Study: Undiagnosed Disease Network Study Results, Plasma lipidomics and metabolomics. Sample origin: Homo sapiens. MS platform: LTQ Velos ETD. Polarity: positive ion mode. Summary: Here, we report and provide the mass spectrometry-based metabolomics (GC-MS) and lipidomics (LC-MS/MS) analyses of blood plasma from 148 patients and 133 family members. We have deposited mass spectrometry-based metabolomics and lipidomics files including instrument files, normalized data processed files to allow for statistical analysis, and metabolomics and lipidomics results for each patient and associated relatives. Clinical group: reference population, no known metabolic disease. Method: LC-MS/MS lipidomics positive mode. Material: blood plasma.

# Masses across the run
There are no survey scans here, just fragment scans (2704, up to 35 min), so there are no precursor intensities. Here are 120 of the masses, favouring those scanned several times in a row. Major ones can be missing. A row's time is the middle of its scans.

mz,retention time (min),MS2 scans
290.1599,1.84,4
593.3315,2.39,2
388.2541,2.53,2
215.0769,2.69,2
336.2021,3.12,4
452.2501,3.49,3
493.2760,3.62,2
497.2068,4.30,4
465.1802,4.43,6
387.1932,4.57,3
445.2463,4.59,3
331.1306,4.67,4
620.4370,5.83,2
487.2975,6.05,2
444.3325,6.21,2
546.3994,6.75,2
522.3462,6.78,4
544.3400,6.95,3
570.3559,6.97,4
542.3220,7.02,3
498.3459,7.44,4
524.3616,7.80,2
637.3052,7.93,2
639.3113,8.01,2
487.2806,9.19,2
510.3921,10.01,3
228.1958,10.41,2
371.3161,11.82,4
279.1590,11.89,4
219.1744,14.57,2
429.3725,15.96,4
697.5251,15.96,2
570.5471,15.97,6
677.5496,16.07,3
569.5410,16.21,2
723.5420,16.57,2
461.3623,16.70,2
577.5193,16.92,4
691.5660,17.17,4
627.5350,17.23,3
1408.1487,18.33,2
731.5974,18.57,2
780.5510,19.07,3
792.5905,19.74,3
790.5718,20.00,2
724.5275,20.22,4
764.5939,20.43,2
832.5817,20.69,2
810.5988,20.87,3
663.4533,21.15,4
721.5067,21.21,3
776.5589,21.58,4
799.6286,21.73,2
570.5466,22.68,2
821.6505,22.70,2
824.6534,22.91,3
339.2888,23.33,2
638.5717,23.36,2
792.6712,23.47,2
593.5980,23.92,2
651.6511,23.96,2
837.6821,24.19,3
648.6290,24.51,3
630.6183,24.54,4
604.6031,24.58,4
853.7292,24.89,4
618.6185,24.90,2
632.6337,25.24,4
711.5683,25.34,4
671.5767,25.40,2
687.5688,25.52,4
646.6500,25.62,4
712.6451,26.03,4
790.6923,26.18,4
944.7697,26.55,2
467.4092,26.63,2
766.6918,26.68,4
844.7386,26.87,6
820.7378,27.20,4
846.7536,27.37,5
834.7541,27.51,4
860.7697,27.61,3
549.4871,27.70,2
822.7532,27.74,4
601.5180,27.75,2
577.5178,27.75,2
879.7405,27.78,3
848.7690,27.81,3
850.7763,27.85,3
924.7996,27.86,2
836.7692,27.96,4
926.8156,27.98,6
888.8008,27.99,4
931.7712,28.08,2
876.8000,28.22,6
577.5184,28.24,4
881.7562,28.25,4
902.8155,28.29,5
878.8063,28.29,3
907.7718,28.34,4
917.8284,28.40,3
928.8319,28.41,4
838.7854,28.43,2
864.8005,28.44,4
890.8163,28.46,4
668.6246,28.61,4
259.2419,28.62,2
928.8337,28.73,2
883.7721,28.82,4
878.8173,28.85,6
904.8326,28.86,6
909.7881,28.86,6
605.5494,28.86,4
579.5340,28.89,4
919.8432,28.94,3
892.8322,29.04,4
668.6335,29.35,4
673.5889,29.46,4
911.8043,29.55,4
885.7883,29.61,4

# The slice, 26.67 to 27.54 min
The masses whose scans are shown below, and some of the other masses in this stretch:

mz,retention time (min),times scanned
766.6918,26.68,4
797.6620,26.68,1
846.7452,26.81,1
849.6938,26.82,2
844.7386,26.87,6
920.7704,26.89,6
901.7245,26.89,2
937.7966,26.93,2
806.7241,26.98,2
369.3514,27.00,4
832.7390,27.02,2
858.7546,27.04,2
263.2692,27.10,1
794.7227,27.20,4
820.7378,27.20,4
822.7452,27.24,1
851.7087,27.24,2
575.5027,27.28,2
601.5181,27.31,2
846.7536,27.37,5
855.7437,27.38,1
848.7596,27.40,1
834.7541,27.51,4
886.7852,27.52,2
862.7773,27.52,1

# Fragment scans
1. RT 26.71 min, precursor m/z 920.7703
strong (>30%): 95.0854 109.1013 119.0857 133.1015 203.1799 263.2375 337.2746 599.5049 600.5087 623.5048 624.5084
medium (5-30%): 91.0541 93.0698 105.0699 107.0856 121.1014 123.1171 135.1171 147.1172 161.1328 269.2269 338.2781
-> Level 3: TG 56:8 | C59H98O6 | [M+NH4]+.
Annotated peaks:
m/z 623.5048 C41H67O4+
m/z 599.5049 C39H67O4+
m/z 337.2746 C21H37O3+
m/z 269.2269 C20H29+
m/z 263.2375 C18H31O+
m/z 203.1799 C15H23+
m/z 161.1328 C12H17+
m/z 147.1172 C11H15+
m/z 135.1171 C10H15+
m/z 133.1015 C10H13+
m/z 123.1171 C9H15+
m/z 121.1014 C9H13+
m/z 119.0857 C9H11+
m/z 109.1013 C8H13+
m/z 107.0856 C8H11+
m/z 105.0699 C8H9+
m/z 95.0854 C7H11+
m/z 93.0698 C7H9+
m/z 91.0541 C7H7+

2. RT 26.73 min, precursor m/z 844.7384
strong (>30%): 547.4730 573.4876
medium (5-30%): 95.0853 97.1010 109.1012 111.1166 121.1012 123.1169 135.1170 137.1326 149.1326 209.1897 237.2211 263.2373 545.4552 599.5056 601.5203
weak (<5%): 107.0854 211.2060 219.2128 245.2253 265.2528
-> [M+NH4]+ of TG 50:4, C53H94O6 (rule-based lipid annotation). Sum composition; the individual chains are not resolved.
Annotated peaks:
m/z 601.5203 C39H69O4+
m/z 599.5056 C39H67O4+
m/z 573.4876 C37H65O4+
m/z 547.4730 C35H63O4+
m/z 545.4552 C35H61O4+
m/z 265.2528 C18H33O+
m/z 263.2373 C18H31O+
m/z 237.2211 C16H29O+
m/z 209.1897 C14H25O+
m/z 149.1326 C11H17+
m/z 137.1326 C10H17+
m/z 135.1170 C10H15+
m/z 123.1169 C9H15+
m/z 121.1012 C9H13+
m/z 111.1166 C8H15+
m/z 109.1012 C8H13+
m/z 107.0854 C8H11+
m/z 97.1010 C7H13+
m/z 95.0853 C7H11+

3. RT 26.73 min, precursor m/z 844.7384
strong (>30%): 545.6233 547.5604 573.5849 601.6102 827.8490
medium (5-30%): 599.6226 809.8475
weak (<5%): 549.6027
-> Best ion formula, uncertain: C53H98NO6+. Much of the strong signal is not assigned to this ion.

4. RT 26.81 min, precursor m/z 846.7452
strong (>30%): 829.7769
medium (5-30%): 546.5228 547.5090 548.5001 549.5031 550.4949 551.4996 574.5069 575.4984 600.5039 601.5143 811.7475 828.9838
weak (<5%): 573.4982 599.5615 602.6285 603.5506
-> The ion is C53H98NO6+. What was isolated is the M+2 isotope of that ion.

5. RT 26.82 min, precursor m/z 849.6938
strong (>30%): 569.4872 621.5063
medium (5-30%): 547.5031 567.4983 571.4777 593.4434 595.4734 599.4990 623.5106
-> Elutes with scan 2, and together they fit one molecule, C53H94O6, as [M+NH4]+ there and [M+Na]+ here. That would make the ion C53H94NaO6+.

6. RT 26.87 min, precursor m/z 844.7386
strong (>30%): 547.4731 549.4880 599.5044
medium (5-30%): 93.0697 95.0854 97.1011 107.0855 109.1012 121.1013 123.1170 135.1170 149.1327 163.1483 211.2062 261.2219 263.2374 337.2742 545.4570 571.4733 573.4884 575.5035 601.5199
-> Lipid: TG 50:4 (C53H94O6, [M+NH4]+).
Annotated peaks:
m/z 601.5199 C39H69O4+
m/z 599.5044 C39H67O4+
m/z 575.5035 C37H67O4+
m/z 573.4884 C37H65O4+
m/z 571.4733 C37H63O4+
m/z 549.4880 C35H65O4+
m/z 547.4731 C35H63O4+
m/z 545.4570 C35H61O4+
m/z 337.2742 C21H37O3+
m/z 263.2374 C18H31O+
m/z 261.2219 C18H29O+
m/z 211.2062 C14H27O+
m/z 163.1483 C12H19+
m/z 149.1327 C11H17+
m/z 135.1170 C10H15+
m/z 123.1170 C9H15+
m/z 121.1013 C9H13+
m/z 109.1012 C8H13+
m/z 107.0855 C8H11+
m/z 97.1011 C7H13+
m/z 95.0854 C7H11+
m/z 93.0697 C7H9+

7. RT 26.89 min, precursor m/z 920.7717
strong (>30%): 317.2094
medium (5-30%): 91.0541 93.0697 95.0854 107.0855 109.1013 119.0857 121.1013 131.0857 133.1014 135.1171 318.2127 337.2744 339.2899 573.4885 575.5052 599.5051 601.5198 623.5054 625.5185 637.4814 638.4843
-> Tentative: TG 56:8 (C59H98O6, [M+NH4]+). Sum composition; the individual chains are not resolved.
Annotated peaks:
m/z 625.5185 C41H69O4+
m/z 623.5054 C41H67O4+
m/z 601.5198 C39H69O4+
m/z 599.5051 C39H67O4+
m/z 573.4885 C37H65O4+
m/z 339.2899 C21H39O3+
m/z 337.2744 C21H37O3+
m/z 135.1171 C10H15+
m/z 133.1014 C10H13+
m/z 131.0857 C10H11+
m/z 121.1013 C9H13+
m/z 119.0857 C9H11+
m/z 109.1013 C8H13+
m/z 107.0855 C8H11+
m/z 95.0854 C7H11+
m/z 93.0697 C7H9+
m/z 91.0541 C7H7+

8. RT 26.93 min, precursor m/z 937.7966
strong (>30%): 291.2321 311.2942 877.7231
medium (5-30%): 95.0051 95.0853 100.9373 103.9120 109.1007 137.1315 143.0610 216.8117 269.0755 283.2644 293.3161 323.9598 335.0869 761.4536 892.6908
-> The ion is C59H105N2O6+. This ion alone may not settle the call.
Annotated peaks:
m/z 311.2942 C20H39O2+
m/z 291.2321 C19H31O2+
m/z 283.2644 C18H35O2+
m/z 143.0610 C9H7N2+
m/z 109.1007 C8H13+
m/z 95.0853 C7H11+

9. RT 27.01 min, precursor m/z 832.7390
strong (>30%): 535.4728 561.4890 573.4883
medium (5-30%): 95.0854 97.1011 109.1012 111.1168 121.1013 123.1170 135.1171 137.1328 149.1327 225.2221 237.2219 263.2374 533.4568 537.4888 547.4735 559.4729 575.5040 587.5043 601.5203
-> [M+NH4]+ of TG 49:3, C52H94O6 (rule-based lipid annotation). Sum composition; the individual chains are not resolved.
Annotated peaks:
m/z 601.5203 C39H69O4+
m/z 587.5043 C38H67O4+
m/z 575.5040 C37H67O4+
m/z 573.4883 C37H65O4+
m/z 561.4890 C36H65O4+
m/z 559.4729 C36H63O4+
m/z 547.4735 C35H63O4+
m/z 537.4888 C34H65O4+
m/z 535.4728 C34H63O4+
m/z 533.4568 C34H61O4+
m/z 263.2374 C18H31O+
m/z 237.2219 C16H29O+
m/z 225.2221 C15H29O+
m/z 149.1327 C11H17+
m/z 137.1328 C10H17+
m/z 135.1171 C10H15+
m/z 123.1170 C9H15+
m/z 121.1013 C9H13+
m/z 111.1168 C8H15+
m/z 109.1012 C8H13+
m/z 97.1011 C7H13+
m/z 95.0854 C7H11+

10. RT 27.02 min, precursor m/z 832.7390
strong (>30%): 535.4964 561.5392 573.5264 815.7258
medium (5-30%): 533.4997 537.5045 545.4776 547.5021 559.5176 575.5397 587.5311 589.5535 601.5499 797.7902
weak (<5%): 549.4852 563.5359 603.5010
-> Best ion formula, uncertain: C52H98NO6+.

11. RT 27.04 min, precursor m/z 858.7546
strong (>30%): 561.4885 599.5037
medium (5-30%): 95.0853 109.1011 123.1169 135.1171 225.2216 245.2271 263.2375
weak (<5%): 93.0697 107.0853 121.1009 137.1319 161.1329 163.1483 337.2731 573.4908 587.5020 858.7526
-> Level 3: TG 51:4 | C54H96O6 | [M+NH4]+.
Annotated peaks:
m/z 858.7526 C54H100NO6+ (precursor)
m/z 599.5037 C39H67O4+
m/z 587.5020 C38H67O4+
m/z 561.4885 C36H65O4+
m/z 263.2375 C18H31O+
m/z 245.2271 C18H29+
m/z 225.2216 C15H29O+
m/z 163.1483 C12H19+
m/z 161.1329 C12H17+
m/z 137.1319 C10H17+
m/z 135.1171 C10H15+
m/z 123.1169 C9H15+
m/z 121.1009 C9H13+
m/z 109.1011 C8H13+
m/z 95.0853 C7H11+
m/z 93.0697 C7H9+

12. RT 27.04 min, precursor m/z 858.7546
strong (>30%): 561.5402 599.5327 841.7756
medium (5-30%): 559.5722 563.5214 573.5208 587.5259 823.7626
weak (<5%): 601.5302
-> Best ion formula, uncertain: C54H100NO6+.

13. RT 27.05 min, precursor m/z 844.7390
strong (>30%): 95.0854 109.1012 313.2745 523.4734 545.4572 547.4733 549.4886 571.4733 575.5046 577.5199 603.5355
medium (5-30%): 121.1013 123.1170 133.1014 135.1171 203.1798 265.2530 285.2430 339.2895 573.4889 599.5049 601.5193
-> Level 3: TG 50:4 | C53H94O6 | [M+NH4]+. Only the total of carbons and double bonds is known.
Annotated peaks:
m/z 603.5355 C39H71O4+
m/z 601.5193 C39H69O4+
m/z 599.5049 C39H67O4+
m/z 577.5199 C37H69O4+
m/z 575.5046 C37H67O4+
m/z 573.4889 C37H65O4+
m/z 571.4733 C37H63O4+
m/z 549.4886 C35H65O4+
m/z 547.4733 C35H63O4+
m/z 545.4572 C35H61O4+
m/z 523.4734 C33H63O4+
m/z 339.2895 C21H39O3+
m/z 313.2745 C19H37O3+
m/z 285.2430 C17H33O3+
m/z 265.2530 C18H33O+
m/z 203.1798 C15H23+
m/z 135.1171 C10H15+
m/z 133.1014 C10H13+
m/z 123.1170 C9H15+
m/z 121.1013 C9H13+
m/z 109.1012 C8H13+
m/z 95.0854 C7H11+

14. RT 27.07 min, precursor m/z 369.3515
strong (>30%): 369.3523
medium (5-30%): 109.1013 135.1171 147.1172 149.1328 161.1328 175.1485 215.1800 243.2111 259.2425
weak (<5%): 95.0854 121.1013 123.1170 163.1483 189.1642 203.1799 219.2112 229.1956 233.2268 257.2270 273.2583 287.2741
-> The ion is C27H45+.
Annotated peaks:
m/z 369.3523 C27H45+ (precursor)
m/z 287.2741 C21H35+ (C6H10 lost)
m/z 273.2583 C20H33+ (C7H12 lost)
m/z 259.2425 C19H31+
m/z 257.2270 C19H29+
m/z 243.2111 C18H27+
m/z 233.2268 C17H29+
m/z 229.1956 C17H25+
m/z 219.2112 C16H27+
m/z 215.1800 C16H23+
m/z 203.1799 C15H23+
m/z 189.1642 C14H21+
m/z 175.1485 C13H19+
m/z 163.1483 C12H19+
m/z 161.1328 C12H17+
m/z 149.1328 C11H17+
m/z 147.1172 C11H15+
m/z 135.1171 C10H15+
m/z 123.1170 C9H15+
m/z 121.1013 C9H13+
m/z 109.1013 C8H13+
m/z 95.0854 C7H11+

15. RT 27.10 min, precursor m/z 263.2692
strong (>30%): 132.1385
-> Best ion formula, uncertain: C14H35N2O2+.
Annotated peaks:
m/z 132.1385 C7H18NO+

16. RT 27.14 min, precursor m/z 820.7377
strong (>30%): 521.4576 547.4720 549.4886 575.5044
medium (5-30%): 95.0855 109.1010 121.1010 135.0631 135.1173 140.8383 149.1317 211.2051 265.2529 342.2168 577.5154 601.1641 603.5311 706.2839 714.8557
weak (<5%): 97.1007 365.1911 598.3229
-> Lipid: TG 48:2 (C51H94O6, [M+NH4]+).
Annotated peaks:
m/z 575.5044 C37H67O4+
m/z 549.4886 C35H65O4+
m/z 547.4720 C35H63O4+
m/z 521.4576 C33H61O4+
m/z 265.2529 C18H33O+
m/z 211.2051 C14H27O+
m/z 149.1317 C11H17+
m/z 135.1173 C10H15+
m/z 121.1010 C9H13+
m/z 109.1010 C8H13+
m/z 97.1007 C7H13+
m/z 95.0855 C7H11+

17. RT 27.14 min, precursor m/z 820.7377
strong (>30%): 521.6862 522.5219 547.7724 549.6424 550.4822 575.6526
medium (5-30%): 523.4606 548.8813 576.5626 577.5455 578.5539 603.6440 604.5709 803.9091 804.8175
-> Best ion formula, uncertain: C51H98NO6+.

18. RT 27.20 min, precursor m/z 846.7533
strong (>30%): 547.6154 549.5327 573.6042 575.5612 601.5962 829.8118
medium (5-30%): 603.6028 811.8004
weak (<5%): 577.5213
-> Best ion formula, uncertain: C53H100NO6+. A better scan would help confirm this.

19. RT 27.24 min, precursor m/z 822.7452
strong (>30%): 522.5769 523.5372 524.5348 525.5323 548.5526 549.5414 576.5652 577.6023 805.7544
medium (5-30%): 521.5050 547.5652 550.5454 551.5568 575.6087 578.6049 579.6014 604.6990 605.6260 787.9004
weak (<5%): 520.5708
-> Best ion formula, uncertain: C51H98NO6+. What was isolated is the M+2 isotope of that ion.

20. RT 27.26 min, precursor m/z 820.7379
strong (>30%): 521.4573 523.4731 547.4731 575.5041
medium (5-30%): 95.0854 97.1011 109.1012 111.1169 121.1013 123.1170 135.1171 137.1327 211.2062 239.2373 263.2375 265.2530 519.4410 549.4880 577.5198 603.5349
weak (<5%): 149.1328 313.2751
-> [M+NH4]+ of TG 48:2, C51H94O6 (rule-based lipid annotation). Only the total of carbons and double bonds is known.
Annotated peaks:
m/z 603.5349 C39H71O4+
m/z 577.5198 C37H69O4+
m/z 575.5041 C37H67O4+
m/z 549.4880 C35H65O4+
m/z 547.4731 C35H63O4+
m/z 523.4731 C33H63O4+
m/z 521.4573 C33H61O4+
m/z 519.4410 C33H59O4+
m/z 313.2751 C19H37O3+
m/z 265.2530 C18H33O+
m/z 263.2375 C18H31O+
m/z 239.2373 C16H31O+
m/z 211.2062 C14H27O+
m/z 149.1328 C11H17+
m/z 137.1327 C10H17+
m/z 135.1171 C10H15+
m/z 123.1170 C9H15+
m/z 121.1013 C9H13+
m/z 111.1169 C8H15+
m/z 109.1012 C8H13+
m/z 97.1011 C7H13+
m/z 95.0854 C7H11+

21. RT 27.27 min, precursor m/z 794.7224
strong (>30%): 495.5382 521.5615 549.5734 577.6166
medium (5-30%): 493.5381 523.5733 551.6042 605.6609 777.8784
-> Best ion formula, uncertain: C49H96NO6+. A better scan would help confirm this.

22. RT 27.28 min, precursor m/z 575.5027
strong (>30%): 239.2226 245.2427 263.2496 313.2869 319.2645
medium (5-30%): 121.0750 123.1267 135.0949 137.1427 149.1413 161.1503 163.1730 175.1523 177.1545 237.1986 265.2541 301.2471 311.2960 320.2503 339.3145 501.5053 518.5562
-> Best ion formula, uncertain: C37H67O4+.

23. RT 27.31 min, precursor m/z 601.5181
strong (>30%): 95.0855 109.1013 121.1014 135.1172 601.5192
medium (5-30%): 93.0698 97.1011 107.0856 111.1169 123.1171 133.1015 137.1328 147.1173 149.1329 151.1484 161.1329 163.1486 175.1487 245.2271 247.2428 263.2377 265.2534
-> Ion C39H69O4+, likely [M+H-H2O]+ of C39H70O5; structure open.
Annotated peaks:
m/z 601.5192 C39H69O4+ (precursor)
m/z 265.2534 C18H33O+
m/z 263.2377 C18H31O+
m/z 247.2428 C18H31+
m/z 245.2271 C18H29+
m/z 175.1487 C13H19+
m/z 163.1486 C12H19+
m/z 161.1329 C12H17+
m/z 151.1484 C11H19+
m/z 149.1329 C11H17+
m/z 147.1173 C11H15+
m/z 137.1328 C10H17+
m/z 135.1172 C10H15+
m/z 133.1015 C10H13+
m/z 123.1171 C9H15+
m/z 121.1014 C9H13+
m/z 111.1169 C8H15+
m/z 109.1013 C8H13+
m/z 107.0856 C8H11+
m/z 97.1011 C7H13+
m/z 95.0855 C7H11+
m/z 93.0698 C7H9+

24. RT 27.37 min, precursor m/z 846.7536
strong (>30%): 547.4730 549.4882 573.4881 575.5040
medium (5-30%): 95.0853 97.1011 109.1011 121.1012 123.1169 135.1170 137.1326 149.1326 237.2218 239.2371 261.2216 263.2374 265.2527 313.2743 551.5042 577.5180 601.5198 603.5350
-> Lipid: TG 50:3 (C53H96O6, [M+NH4]+).
Annotated peaks:
m/z 603.5350 C39H71O4+
m/z 601.5198 C39H69O4+
m/z 577.5180 C37H69O4+
m/z 575.5040 C37H67O4+
m/z 573.4881 C37H65O4+
m/z 551.5042 C35H67O4+
m/z 549.4882 C35H65O4+
m/z 547.4730 C35H63O4+
m/z 313.2743 C19H37O3+
m/z 265.2527 C18H33O+
m/z 263.2374 C18H31O+
m/z 261.2216 C18H29O+
m/z 239.2371 C16H31O+
m/z 237.2218 C16H29O+
m/z 149.1326 C11H17+
m/z 137.1326 C10H17+
m/z 135.1170 C10H15+
m/z 123.1169 C9H15+
m/z 121.1012 C9H13+
m/z 109.1011 C8H13+
m/z 97.1011 C7H13+
m/z 95.0853 C7H11+

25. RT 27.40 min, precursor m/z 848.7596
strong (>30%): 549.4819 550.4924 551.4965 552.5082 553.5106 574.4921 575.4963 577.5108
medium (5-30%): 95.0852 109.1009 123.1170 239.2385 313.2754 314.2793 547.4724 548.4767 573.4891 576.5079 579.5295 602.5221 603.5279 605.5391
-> The ion is C53H100NO6+. What was isolated is the M+2 isotope of that ion.

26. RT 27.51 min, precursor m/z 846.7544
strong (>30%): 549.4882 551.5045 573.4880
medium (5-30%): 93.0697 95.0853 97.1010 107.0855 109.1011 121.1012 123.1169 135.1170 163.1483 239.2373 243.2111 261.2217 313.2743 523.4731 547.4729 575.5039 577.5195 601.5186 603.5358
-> Level 3: TG 50:3 | C53H96O6 | [M+NH4]+. Sum composition; the individual chains are not resolved.
Annotated peaks:
m/z 603.5358 C39H71O4+
m/z 601.5186 C39H69O4+
m/z 577.5195 C37H69O4+
m/z 575.5039 C37H67O4+
m/z 573.4880 C37H65O4+
m/z 551.5045 C35H67O4+
m/z 549.4882 C35H65O4+
m/z 547.4729 C35H63O4+
m/z 523.4731 C33H63O4+
m/z 313.2743 C19H37O3+
m/z 261.2217 C18H29O+
m/z 243.2111 C18H27+
m/z 239.2373 C16H31O+
m/z 163.1483 C12H19+
m/z 135.1170 C10H15+
m/z 123.1169 C9H15+
m/z 121.1012 C9H13+
m/z 109.1011 C8H13+
m/z 107.0855 C8H11+
m/z 97.1010 C7H13+
m/z 95.0853 C7H11+
m/z 93.0697 C7H9+

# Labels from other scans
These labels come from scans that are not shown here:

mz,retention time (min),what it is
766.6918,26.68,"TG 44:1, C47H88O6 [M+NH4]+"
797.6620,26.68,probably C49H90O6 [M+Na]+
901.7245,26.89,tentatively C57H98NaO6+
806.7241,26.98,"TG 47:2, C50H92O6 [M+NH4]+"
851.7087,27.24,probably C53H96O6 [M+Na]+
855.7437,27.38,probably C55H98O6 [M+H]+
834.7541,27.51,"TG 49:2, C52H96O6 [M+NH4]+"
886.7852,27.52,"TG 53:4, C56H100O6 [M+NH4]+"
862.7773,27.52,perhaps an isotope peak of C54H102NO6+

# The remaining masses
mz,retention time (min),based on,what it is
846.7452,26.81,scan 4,perhaps an isotope peak of C53H98NO6+
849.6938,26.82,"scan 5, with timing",probably [M+Na]+ of the molecule that gives 844.7386 (TG 50:4)
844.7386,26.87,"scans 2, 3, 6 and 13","TG 50:4, C53H94O6 [M+NH4]+"
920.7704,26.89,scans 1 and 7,"TG 56:8, C59H98O6 [M+NH4]+"
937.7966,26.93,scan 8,probably C59H105N2O6+
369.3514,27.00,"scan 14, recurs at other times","C27H45+ (perhaps background, or a peak's tail)"
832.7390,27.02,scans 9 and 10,"TG 49:3, C52H94O6 [M+NH4]+"
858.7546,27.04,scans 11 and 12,"TG 51:4, C54H96O6 [M+NH4]+"
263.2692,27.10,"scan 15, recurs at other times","tentatively C14H35N2O2+ (perhaps background, or a peak's tail)"
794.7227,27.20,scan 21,tentatively C49H96NO6+
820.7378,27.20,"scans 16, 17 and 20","TG 48:2, C51H94O6 [M+NH4]+"
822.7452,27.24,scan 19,perhaps an isotope peak of C51H98NO6+
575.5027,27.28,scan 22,tentatively C37H67O4+
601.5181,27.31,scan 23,probably C39H70O5 [M+H-H2O]+
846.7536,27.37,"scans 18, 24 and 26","TG 50:3, C53H96O6 [M+NH4]+"
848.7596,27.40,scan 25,perhaps an isotope peak of C53H100NO6+

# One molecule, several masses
- At 26.87 min, 2 masses probably come from one molecule, TG 50:4 (C53H94O6): 844.7386 [M+NH4]+ and 849.6938 [M+Na]+.